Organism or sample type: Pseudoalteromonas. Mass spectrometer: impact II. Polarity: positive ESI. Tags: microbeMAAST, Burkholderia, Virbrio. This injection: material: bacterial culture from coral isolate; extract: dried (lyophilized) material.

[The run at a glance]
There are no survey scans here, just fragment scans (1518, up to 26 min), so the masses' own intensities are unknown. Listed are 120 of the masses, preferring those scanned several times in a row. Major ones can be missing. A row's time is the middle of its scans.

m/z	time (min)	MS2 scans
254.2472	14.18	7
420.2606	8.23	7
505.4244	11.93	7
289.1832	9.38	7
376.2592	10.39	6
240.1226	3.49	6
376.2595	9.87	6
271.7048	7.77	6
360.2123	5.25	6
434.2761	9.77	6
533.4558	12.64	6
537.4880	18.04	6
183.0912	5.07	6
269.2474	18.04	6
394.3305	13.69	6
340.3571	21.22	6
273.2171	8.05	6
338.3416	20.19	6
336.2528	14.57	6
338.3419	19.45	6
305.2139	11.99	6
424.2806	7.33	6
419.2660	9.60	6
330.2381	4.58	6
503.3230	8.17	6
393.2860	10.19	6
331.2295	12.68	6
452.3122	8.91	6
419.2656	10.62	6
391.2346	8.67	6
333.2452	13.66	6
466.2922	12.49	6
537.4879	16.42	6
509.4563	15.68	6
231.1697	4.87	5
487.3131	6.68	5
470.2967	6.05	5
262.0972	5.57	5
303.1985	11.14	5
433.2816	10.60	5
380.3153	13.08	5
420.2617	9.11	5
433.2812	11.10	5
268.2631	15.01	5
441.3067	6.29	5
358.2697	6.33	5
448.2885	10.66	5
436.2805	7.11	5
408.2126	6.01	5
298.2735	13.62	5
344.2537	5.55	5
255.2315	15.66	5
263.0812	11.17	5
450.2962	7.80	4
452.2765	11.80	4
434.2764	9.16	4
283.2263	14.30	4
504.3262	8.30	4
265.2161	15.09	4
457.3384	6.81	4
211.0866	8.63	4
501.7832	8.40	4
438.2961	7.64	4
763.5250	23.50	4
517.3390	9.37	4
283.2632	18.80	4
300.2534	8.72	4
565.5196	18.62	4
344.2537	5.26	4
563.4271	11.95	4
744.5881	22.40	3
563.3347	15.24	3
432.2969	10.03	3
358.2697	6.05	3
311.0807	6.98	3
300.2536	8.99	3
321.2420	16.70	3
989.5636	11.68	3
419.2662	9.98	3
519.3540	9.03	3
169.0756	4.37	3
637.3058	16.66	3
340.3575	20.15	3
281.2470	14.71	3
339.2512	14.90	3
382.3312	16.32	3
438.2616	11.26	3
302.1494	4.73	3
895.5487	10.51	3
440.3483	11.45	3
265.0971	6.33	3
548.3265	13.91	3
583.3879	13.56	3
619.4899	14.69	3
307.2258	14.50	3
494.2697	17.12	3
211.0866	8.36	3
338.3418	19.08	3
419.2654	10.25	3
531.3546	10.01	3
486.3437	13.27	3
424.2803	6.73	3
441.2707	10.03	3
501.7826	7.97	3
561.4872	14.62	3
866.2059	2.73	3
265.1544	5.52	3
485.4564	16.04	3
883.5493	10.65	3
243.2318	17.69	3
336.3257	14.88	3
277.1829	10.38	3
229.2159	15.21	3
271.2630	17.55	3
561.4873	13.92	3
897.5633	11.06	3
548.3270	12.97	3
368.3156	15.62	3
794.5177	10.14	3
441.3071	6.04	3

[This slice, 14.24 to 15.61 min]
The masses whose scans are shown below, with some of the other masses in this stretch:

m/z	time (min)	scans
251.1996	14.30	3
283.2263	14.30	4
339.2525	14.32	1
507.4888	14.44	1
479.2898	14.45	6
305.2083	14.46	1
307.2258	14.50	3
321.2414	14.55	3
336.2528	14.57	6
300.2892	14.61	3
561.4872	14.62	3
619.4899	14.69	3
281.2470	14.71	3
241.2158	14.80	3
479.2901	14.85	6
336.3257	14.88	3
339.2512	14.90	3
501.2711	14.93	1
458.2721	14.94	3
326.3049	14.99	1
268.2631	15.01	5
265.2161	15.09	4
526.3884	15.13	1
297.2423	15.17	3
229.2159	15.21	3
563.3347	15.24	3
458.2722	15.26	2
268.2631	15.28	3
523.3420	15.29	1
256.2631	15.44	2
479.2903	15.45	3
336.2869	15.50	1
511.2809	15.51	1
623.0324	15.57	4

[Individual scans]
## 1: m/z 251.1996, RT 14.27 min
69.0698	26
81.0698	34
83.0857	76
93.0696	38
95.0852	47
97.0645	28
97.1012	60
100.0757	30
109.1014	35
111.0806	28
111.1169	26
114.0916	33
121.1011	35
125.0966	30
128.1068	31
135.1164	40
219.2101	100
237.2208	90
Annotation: Ion formula probably C16H27O2+.
Fragment ions: m/z 69.0698 C5H9+ loss of C11H18O2; m/z 81.0698 C6H9+ loss of C10H18O2; m/z 83.0857 C6H11+ loss of C10H16O2; m/z 93.0696 C7H9+ loss of C9H18O2; m/z 95.0852 C7H11+ loss of C9H16O2; m/z 97.0645 C6H9O+ loss of C10H18O; m/z 97.1012 C7H13+ loss of C9H14O2; m/z 109.1014 C8H13+ loss of C8H14O2; m/z 111.0806 C7H11O+ loss of C9H16O; m/z 111.1169 C8H15+ loss of C8H12O2; m/z 121.1011 C9H13+ loss of C7H14O2; m/z 125.0966 C8H13O+ loss of C8H14O; m/z 135.1164 C10H15+ loss of C6H12O2

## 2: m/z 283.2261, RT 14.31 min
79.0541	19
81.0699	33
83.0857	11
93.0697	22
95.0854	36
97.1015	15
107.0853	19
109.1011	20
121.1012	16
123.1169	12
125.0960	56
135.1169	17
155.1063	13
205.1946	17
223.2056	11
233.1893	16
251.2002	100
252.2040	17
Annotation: A weak lead: FA 16:2;O methyl ester, C17H30O3, [M+H]+.
Fragment ions: m/z 79.0541 C6H7+; m/z 81.0699 C6H9+; m/z 83.0857 C6H11+; m/z 93.0697 C7H9+ loss of C10H22O3; m/z 95.0854 C7H11+ loss of C10H20O3; m/z 97.1015 C7H13+ loss of C10H18O3; m/z 107.0853 C8H11+ loss of C9H20O3; m/z 109.1011 C8H13+ loss of C9H18O3; m/z 121.1012 C9H13+ loss of C8H18O3; m/z 123.1169 C9H15+ loss of C8H16O3; m/z 125.0960 C8H13O+ loss of C9H18O2; m/z 135.1169 C10H15+ loss of C7H16O3; m/z 155.1063 C9H15O2+ loss of C8H16O; m/z 205.1946 C15H25+ loss of C2H6O3; m/z 223.2056 C15H27O+ loss of C2H4O2; m/z 233.1893 C16H25O+; m/z 251.2002 C16H27O2+ loss of CH4O

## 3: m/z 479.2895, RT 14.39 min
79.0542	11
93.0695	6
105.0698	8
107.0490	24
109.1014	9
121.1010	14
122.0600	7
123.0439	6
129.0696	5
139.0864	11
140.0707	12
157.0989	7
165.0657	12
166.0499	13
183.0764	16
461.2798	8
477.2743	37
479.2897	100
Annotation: Ion C29H39N2O4+, likely [M+H]+ of C29H38N2O4; structure open.
Ranked candidates for C29H38N2O4 [M+H]+: Ikarugamycin, CCC1C(C)CC2C1C=CC1C3CC=CC(=O)NCCCC4NC(=O)C(=C(O)C=CC3CC12)C4=O: 0.46; pactamide C, CCC1CC2CC3C=CC=CC(=O)NCCCC4NC(=O)C(=C4O)C(=O)C=CC=CCC3C2C1C: 0.09; something else: 0.45
Fragment ions: m/z 79.0542 C6H7+; m/z 93.0695 C7H9+; m/z 105.0698 C8H9+; m/z 107.0490 C7H7O+; m/z 109.1014 C8H13+; m/z 121.1010 C9H13+; m/z 122.0600 C7H8NO+; m/z 123.0439 C7H7O2+; m/z 129.0696 C10H9+; m/z 139.0864 C7H11N2O+; m/z 140.0707 C7H10NO2+; m/z 165.0657 C8H9N2O2+; m/z 166.0499 C8H8NO3+; m/z 183.0764 C8H11N2O3+; m/z 461.2798 C29H37N2O3+ loss of H2O; m/z 479.2897 C29H39N2O4+ precursor

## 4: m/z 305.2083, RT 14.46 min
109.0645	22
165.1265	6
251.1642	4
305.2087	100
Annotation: A weak lead: FA 16:2;O methyl ester, C17H30O3, [M+Na]+. Another ion of the same compound would help confirm this.
Fragment ions: m/z 109.0645 C7H9O+ loss of C10H21NaO2; m/z 165.1265 C11H17O+ loss of C6H13NaO2; m/z 305.2087 C17H30NaO3+ precursor

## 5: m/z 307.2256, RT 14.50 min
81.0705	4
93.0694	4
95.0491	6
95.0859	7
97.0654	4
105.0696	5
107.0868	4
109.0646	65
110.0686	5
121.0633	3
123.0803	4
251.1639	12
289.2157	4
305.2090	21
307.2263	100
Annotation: Ion C19H31O3+, likely [M+H]+ of C19H30O3; structure open.
Ranked candidates for C19H30O3 [M+H]+: 9-(3-methyl-5-pentylfuran-2-yl)non-8-enoic acid, CCCCCc1cc(C)c(C=CCCCCCCC(=O)O)o1: 0.13; CCC=CC(CC)CC(C)Cc1cc(CC)c(CC(=O)O)o1: 0.08; something else: 0.79
Fragment ions: m/z 81.0705 C6H9+; m/z 93.0694 C7H9+; m/z 95.0491 C6H7O+; m/z 95.0859 C7H11+; m/z 97.0654 C6H9O+; m/z 105.0696 C8H9+; m/z 109.0646 C7H9O+ loss of C12H22O2; m/z 123.0803 C8H11O+ loss of C11H20O2; m/z 251.1639 C15H23O3+ loss of C4H8; m/z 289.2157 C19H29O2+ loss of H2O; m/z 307.2263 C19H31O3+ precursor

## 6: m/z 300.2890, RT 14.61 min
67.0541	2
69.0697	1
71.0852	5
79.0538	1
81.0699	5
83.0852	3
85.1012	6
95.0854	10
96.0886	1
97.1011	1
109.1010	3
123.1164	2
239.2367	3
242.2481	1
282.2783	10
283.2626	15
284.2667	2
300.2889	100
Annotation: Likely Palmitoylethanolamide, CCCCCCCCCCCCCCCC(=O)NCCO or a close isomer (C18H37NO2, [M+H]+). Likely class: Organonitrogen compounds.
Fragment ions: m/z 67.0541 C5H7+; m/z 69.0697 C5H9+; m/z 71.0852 C5H11+; m/z 79.0538 C6H7+; m/z 81.0699 C6H9+; m/z 83.0852 C6H11+; m/z 85.1012 C6H13+; m/z 95.0854 C7H11+; m/z 97.1011 C7H13+; m/z 109.1010 C8H13+; m/z 123.1164 C9H15+; m/z 239.2367 C16H31O+ loss of C2H7NO; m/z 242.2481 C15H32NO+ loss of C3H6O; m/z 282.2783 C18H36NO+ loss of H2O; m/z 283.2626 C18H35O2+ loss of NH3; m/z 300.2889 C18H38NO2+ precursor

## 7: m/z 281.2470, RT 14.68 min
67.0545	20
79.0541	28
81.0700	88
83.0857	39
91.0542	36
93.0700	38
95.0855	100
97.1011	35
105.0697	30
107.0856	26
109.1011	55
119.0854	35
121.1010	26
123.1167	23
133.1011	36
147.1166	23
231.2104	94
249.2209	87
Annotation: A weak lead: FA 17:2 methyl ester, C18H32O2, [M+H]+.
Fragment ions: m/z 67.0545 C5H7+; m/z 79.0541 C6H7+; m/z 81.0700 C6H9+; m/z 83.0857 C6H11+ loss of C12H22O2; m/z 91.0542 C7H7+; m/z 93.0700 C7H9+ loss of C11H24O2; m/z 95.0855 C7H11+ loss of C11H22O2; m/z 97.1011 C7H13+ loss of C11H20O2; m/z 105.0697 C8H9+; m/z 107.0856 C8H11+ loss of C10H22O2; m/z 109.1011 C8H13+ loss of C10H20O2; m/z 119.0854 C9H11+; m/z 121.1010 C9H13+ loss of C9H20O2; m/z 123.1167 C9H15+ loss of C9H18O2; m/z 133.1011 C10H13+; m/z 147.1166 C11H15+; m/z 231.2104 C17H27+; m/z 249.2209 C17H29O+ loss of CH4O

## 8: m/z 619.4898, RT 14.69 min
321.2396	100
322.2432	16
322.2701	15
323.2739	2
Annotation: Ion formula probably C36H68NaO6+.
Fragment ions: m/z 321.2396 C18H34NaO3+

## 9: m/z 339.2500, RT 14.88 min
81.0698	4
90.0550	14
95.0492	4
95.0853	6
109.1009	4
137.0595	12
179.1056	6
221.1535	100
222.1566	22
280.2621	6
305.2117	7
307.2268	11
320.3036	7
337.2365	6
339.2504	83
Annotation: The ion is C18H36NaO4+. Another ion of the same compound would help confirm this. Much of the strong signal is not assigned to this ion.

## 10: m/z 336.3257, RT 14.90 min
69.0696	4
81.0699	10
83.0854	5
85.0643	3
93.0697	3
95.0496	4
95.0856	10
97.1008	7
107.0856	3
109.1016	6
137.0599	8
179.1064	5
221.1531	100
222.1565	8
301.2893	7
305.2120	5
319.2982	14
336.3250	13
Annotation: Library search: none. Formula: undetermined. Precursor loses NH3 to 319.2982. By mass alone: 109.1016 C8H13+, 97.1008 C7H13+, 95.0856 C7H11+, 81.0699 C6H9+.

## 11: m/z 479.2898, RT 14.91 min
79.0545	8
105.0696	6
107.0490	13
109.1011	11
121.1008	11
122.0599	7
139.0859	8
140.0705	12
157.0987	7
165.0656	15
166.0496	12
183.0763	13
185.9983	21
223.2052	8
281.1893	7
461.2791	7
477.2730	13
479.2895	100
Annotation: Ion C29H39N2O4+, likely [M+H]+ of C29H38N2O4; structure open.
Ranked candidates for C29H38N2O4 [M+H]+: Ikarugamycin, CCC1C(C)CC2C1C=CC1C3CC=CC(=O)NCCCC4NC(=O)C(=C(O)C=CC3CC12)C4=O: 0.36; pactamide C, CCC1CC2CC3C=CC=CC(=O)NCCCC4NC(=O)C(=C4O)C(=O)C=CC=CCC3C2C1C: 0.11; something else: 0.53
Fragment ions: m/z 79.0545 C6H7+; m/z 105.0696 C8H9+; m/z 107.0490 C7H7O+; m/z 109.1011 C8H13+; m/z 121.1008 C9H13+; m/z 122.0599 C7H8NO+; m/z 139.0859 C7H11N2O+; m/z 140.0705 C7H10NO2+; m/z 165.0656 C8H9N2O2+; m/z 166.0496 C8H8NO3+; m/z 183.0763 C8H11N2O3+; m/z 223.2052 C15H27O+; m/z 281.1893 C20H25O+ loss of C9H14N2O3; m/z 461.2791 C29H37N2O3+ loss of H2O; m/z 479.2895 C29H39N2O4+ precursor

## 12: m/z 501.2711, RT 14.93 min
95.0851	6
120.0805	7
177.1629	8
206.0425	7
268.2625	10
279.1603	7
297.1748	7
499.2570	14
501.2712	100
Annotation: The ion is C29H38N2NaO4+. Another ion of the same compound would help confirm this.

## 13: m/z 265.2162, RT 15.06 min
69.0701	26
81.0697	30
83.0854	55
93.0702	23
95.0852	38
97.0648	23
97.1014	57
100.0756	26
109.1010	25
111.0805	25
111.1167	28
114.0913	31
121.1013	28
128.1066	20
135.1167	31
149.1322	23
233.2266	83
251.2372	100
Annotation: The ion is C17H29O2+.
Fragment ions: m/z 69.0701 C5H9+ loss of C12H20O2; m/z 81.0697 C6H9+ loss of C11H20O2; m/z 83.0854 C6H11+ loss of C11H18O2; m/z 93.0702 C7H9+ loss of C10H20O2; m/z 95.0852 C7H11+ loss of C10H18O2; m/z 97.0648 C6H9O+ loss of C11H20O; m/z 97.1014 C7H13+ loss of C10H16O2; m/z 109.1010 C8H13+ loss of C9H16O2; m/z 111.0805 C7H11O+ loss of C10H18O; m/z 111.1167 C8H15+ loss of C9H14O2; m/z 121.1013 C9H13+ loss of C8H16O2; m/z 135.1167 C10H15+ loss of C7H14O2; m/z 149.1322 C11H17+ loss of C6H12O2

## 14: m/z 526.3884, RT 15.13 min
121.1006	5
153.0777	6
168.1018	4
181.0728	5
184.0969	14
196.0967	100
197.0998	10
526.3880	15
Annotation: Ion formula probably C33H52NO4+.
Fragment ions: m/z 121.1006 C9H13+; m/z 184.0969 C9H14NO3+; m/z 196.0967 C10H14NO3+; m/z 526.3880 C33H52NO4+ precursor

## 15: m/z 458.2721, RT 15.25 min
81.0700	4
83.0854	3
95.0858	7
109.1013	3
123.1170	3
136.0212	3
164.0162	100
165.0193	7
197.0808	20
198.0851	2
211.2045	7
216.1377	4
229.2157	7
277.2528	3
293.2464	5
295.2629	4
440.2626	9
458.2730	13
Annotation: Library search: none. Ranked ion formulas (unconfirmed): C21H41NNaO8+, score 0.81. Top candidate: [M+Na]+ of C21H41NO8. If C21H41NNaO8+: peaks explained: 440.2626 C21H39NNaO7+, 295.2629 C19H35O2+, 293.2464 C19H33O2+, 229.2157 C14H29O2+, 216.1377 C14H18NO+, 211.2045 C14H27O+, 197.0808 C10H13O4+, 164.0162 C2H7NNaO6+, 95.0858 C7H11+.

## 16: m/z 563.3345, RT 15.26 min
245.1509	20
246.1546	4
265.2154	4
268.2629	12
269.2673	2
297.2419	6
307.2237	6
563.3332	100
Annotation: Ion C33H48NaO6+, likely [M+Na]+ of C33H48O6; structure open. A better scan would help confirm this.
Ranked candidates for C33H48O6 [M+Na]+: Leptomycin, CCC(C=CC1OC(=O)C=CC1C)=CC(C)CC=CC(C)=CC(C)C(=O)C(C)C(O)C(C)CC(C)=CC(=O)O: 0.20; something else: 0.80
Fragment ions: m/z 245.1509 C14H22NaO2+; m/z 265.2154 C17H29O2+; m/z 297.2419 C18H33O3+; m/z 307.2237 C17H32NaO3+; m/z 563.3332 C33H48NaO6+ precursor

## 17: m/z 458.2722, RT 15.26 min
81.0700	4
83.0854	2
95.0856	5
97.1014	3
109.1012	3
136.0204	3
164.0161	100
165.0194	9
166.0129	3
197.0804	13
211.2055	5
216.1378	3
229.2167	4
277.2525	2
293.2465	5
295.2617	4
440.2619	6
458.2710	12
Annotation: Ion C21H41NNaO8+; neutral C21H41NO8, RDBE 2; structure open.
Fragment ions: m/z 81.0700 C6H9+; m/z 95.0856 C7H11+; m/z 164.0161 C2H7NNaO6+; m/z 197.0804 C10H13O4+; m/z 211.2055 C14H27O+; m/z 229.2167 C14H29O2+; m/z 293.2465 C19H33O2+; m/z 295.2617 C19H35O2+ loss of C2H6NNaO6; m/z 440.2619 C21H39NNaO7+ loss of H2O; m/z 458.2710 C21H41NNaO8+ precursor

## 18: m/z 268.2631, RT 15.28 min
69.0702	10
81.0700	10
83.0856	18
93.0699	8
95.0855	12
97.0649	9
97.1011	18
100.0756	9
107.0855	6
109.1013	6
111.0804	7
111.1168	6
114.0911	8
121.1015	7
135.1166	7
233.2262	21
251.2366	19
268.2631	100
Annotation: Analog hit: FA 18:1 amide | [M+H]+ | delta -14.0157 | -CH2. 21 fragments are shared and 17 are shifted. That gives C17H33NO ([M+H]+). Suggests one CH2 fewer (demethylated form or lower homolog). Treat the relationship as a lead only.
Fragment ions: m/z 69.0702 C5H9+ loss of C12H25NO; m/z 81.0700 C6H9+ loss of C11H25NO; m/z 83.0856 C6H11+ loss of C11H23NO; m/z 93.0699 C7H9+; m/z 95.0855 C7H11+ loss of C10H23NO; m/z 97.0649 C6H9O+ loss of C11H25N; m/z 97.1011 C7H13+ loss of C10H21NO; m/z 100.0756 C5H10NO+ loss of C12H24; m/z 107.0855 C8H11+; m/z 109.1013 C8H13+ loss of C9H21NO; m/z 111.0804 C7H11O+ loss of C10H23N; m/z 111.1168 C8H15+ loss of C9H19NO; m/z 114.0911 C6H12NO+ loss of C11H22; m/z 121.1015 C9H13+; m/z 135.1166 C10H15+; m/z 233.2262 C17H29+ loss of H2O + NH3; m/z 251.2366 C17H31O+ loss of NH3; m/z 268.2631 C17H34NO+ precursor

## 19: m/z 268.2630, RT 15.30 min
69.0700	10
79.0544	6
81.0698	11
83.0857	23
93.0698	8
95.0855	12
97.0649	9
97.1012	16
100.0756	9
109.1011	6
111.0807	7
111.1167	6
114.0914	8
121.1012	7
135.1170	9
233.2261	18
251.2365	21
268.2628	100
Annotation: The ion is C17H34NO+.
Fragment ions: m/z 69.0700 C5H9+ loss of C12H25NO; m/z 79.0544 C6H7+; m/z 81.0698 C6H9+ loss of C11H25NO; m/z 83.0857 C6H11+ loss of C11H23NO; m/z 93.0698 C7H9+; m/z 95.0855 C7H11+ loss of C10H23NO; m/z 97.0649 C6H9O+ loss of C11H25N; m/z 97.1012 C7H13+ loss of C10H21NO; m/z 100.0756 C5H10NO+ loss of C12H24; m/z 109.1011 C8H13+ loss of C9H21NO; m/z 111.0807 C7H11O+ loss of C10H23N; m/z 111.1167 C8H15+ loss of C9H19NO; m/z 114.0914 C6H12NO+ loss of C11H22; m/z 121.1012 C9H13+; m/z 135.1170 C10H15+; m/z 233.2261 C17H29+ loss of H2O + NH3; m/z 251.2365 C17H31O+ loss of NH3; m/z 268.2628 C17H34NO+ precursor

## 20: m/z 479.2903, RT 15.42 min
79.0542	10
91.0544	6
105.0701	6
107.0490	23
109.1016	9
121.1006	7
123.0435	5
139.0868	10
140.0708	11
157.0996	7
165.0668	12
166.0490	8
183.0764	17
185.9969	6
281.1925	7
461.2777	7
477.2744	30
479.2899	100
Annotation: Ion C29H39N2O4+, likely [M+H]+ of C29H38N2O4; structure open.
Ranked candidates for C29H38N2O4 [M+H]+: Ikarugamycin, CCC1C(C)CC2C1C=CC1C3CC=CC(=O)NCCCC4NC(=O)C(=C(O)C=CC3CC12)C4=O: 0.46; pactamide C, CCC1CC2CC3C=CC=CC(=O)NCCCC4NC(=O)C(=C4O)C(=O)C=CC=CCC3C2C1C: 0.09; something else: 0.45
Fragment ions: m/z 79.0542 C6H7+; m/z 91.0544 C7H7+; m/z 105.0701 C8H9+; m/z 107.0490 C7H7O+; m/z 109.1016 C8H13+; m/z 121.1006 C9H13+; m/z 123.0435 C7H7O2+; m/z 139.0868 C7H11N2O+; m/z 140.0708 C7H10NO2+; m/z 166.0490 C8H8NO3+; m/z 183.0764 C8H11N2O3+; m/z 461.2777 C29H37N2O3+ loss of H2O; m/z 479.2899 C29H39N2O4+ precursor

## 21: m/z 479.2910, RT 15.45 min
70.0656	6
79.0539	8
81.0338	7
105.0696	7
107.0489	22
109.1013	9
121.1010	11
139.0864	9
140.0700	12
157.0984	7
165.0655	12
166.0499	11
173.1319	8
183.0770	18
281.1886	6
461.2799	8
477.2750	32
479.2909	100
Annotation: Ion C29H39N2O4+, likely [M+H]+ of C29H38N2O4; structure open.
Ranked candidates for C29H38N2O4 [M+H]+: Ikarugamycin, CCC1C(C)CC2C1C=CC1C3CC=CC(=O)NCCCC4NC(=O)C(=C(O)C=CC3CC12)C4=O: 0.46; pactamide C, CCC1CC2CC3C=CC=CC(=O)NCCCC4NC(=O)C(=C4O)C(=O)C=CC=CCC3C2C1C: 0.09; something else: 0.45
Fragment ions: m/z 70.0656 C4H8N+; m/z 79.0539 C6H7+; m/z 81.0338 C5H5O+; m/z 105.0696 C8H9+; m/z 107.0489 C7H7O+; m/z 109.1013 C8H13+; m/z 121.1010 C9H13+; m/z 139.0864 C7H11N2O+; m/z 140.0700 C7H10NO2+; m/z 165.0655 C8H9N2O2+; m/z 166.0499 C8H8NO3+; m/z 173.1319 C13H17+; m/z 183.0770 C8H11N2O3+; m/z 461.2799 C29H37N2O3+ loss of H2O; m/z 479.2909 C29H39N2O4+ precursor

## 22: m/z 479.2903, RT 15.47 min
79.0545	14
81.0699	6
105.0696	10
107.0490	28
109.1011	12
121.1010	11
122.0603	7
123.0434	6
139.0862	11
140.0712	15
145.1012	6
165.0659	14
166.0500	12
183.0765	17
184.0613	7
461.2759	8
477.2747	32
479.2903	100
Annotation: Ion C29H39N2O4+, likely [M+H]+ of C29H38N2O4; structure open.
Ranked candidates for C29H38N2O4 [M+H]+: Ikarugamycin, CCC1C(C)CC2C1C=CC1C3CC=CC(=O)NCCCC4NC(=O)C(=C(O)C=CC3CC12)C4=O: 0.46; pactamide C, CCC1CC2CC3C=CC=CC(=O)NCCCC4NC(=O)C(=C4O)C(=O)C=CC=CCC3C2C1C: 0.09; something else: 0.45
Fragment ions: m/z 79.0545 C6H7+; m/z 81.0699 C6H9+; m/z 105.0696 C8H9+; m/z 107.0490 C7H7O+; m/z 109.1011 C8H13+; m/z 121.1010 C9H13+; m/z 122.0603 C7H8NO+; m/z 123.0434 C7H7O2+; m/z 139.0862 C7H11N2O+; m/z 140.0712 C7H10NO2+; m/z 145.1012 C11H13+; m/z 165.0659 C8H9N2O2+; m/z 166.0500 C8H8NO3+; m/z 183.0765 C8H11N2O3+; m/z 184.0613 C8H10NO4+; m/z 479.2903 C29H39N2O4+ precursor

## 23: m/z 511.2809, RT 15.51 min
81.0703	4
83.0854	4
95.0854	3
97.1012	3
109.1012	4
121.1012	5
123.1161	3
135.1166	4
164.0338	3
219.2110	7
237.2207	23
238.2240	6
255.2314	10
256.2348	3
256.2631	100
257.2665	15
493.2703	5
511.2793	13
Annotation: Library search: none. Ranked ion formulas (unconfirmed): C29H39N2O6+, score 0.19.

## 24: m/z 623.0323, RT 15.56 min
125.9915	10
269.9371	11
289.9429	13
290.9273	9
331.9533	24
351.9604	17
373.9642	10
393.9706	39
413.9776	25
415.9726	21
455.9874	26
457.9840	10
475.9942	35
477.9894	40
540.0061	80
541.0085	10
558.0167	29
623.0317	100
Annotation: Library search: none. Formula: undetermined.

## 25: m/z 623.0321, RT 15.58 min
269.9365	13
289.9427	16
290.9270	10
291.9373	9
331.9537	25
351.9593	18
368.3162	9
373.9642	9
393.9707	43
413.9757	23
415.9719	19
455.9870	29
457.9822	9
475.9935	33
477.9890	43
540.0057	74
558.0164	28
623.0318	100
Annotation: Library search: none. Formula: undetermined.

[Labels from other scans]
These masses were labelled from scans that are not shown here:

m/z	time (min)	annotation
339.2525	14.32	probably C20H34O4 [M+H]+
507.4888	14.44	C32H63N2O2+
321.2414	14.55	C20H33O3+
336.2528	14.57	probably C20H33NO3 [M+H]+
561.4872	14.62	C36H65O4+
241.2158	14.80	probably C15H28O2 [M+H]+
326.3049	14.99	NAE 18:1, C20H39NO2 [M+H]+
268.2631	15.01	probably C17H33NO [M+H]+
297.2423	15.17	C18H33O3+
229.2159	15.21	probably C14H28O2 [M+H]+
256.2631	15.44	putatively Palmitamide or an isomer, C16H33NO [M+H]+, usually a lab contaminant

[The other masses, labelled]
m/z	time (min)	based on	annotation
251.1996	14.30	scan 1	tentatively C16H27O2+
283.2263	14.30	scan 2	tentatively FA 16:2;O methyl ester, C17H30O3 [M+H]+
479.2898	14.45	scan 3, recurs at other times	probably C29H38N2O4 [M+H]+ (perhaps background, or a peak's tail)
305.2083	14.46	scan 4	tentatively FA 16:2;O methyl ester, C17H30O3 [M+Na]+
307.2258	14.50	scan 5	probably C19H30O3 [M+H]+
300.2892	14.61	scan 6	likely Palmitoylethanolamide or an isomer, C18H37NO2 [M+H]+
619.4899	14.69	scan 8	tentatively C36H68NaO6+
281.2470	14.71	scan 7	tentatively FA 17:2 methyl ester, C18H32O2 [M+H]+
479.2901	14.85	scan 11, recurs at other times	probably C29H38N2O4 [M+H]+ (perhaps background, or a peak's tail)
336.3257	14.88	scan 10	unassigned
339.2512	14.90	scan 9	probably C18H36NaO4+ (the spectrum may be mixed)
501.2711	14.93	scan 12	probably C29H38N2NaO4+
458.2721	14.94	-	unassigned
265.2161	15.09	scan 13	C17H29O2+
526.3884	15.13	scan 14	tentatively C33H52NO4+
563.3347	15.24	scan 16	probably C33H48O6 [M+Na]+
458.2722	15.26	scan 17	C21H41NNaO8+
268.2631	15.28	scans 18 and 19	probably C17H33NO [M+H]+
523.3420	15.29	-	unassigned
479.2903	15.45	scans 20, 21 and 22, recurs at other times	probably C29H38N2O4 [M+H]+ (perhaps background, or a peak's tail)
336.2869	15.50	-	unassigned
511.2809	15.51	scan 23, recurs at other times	unassigned (perhaps background, or a peak's tail)
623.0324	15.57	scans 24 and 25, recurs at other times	unassigned (perhaps background, or a peak's tail)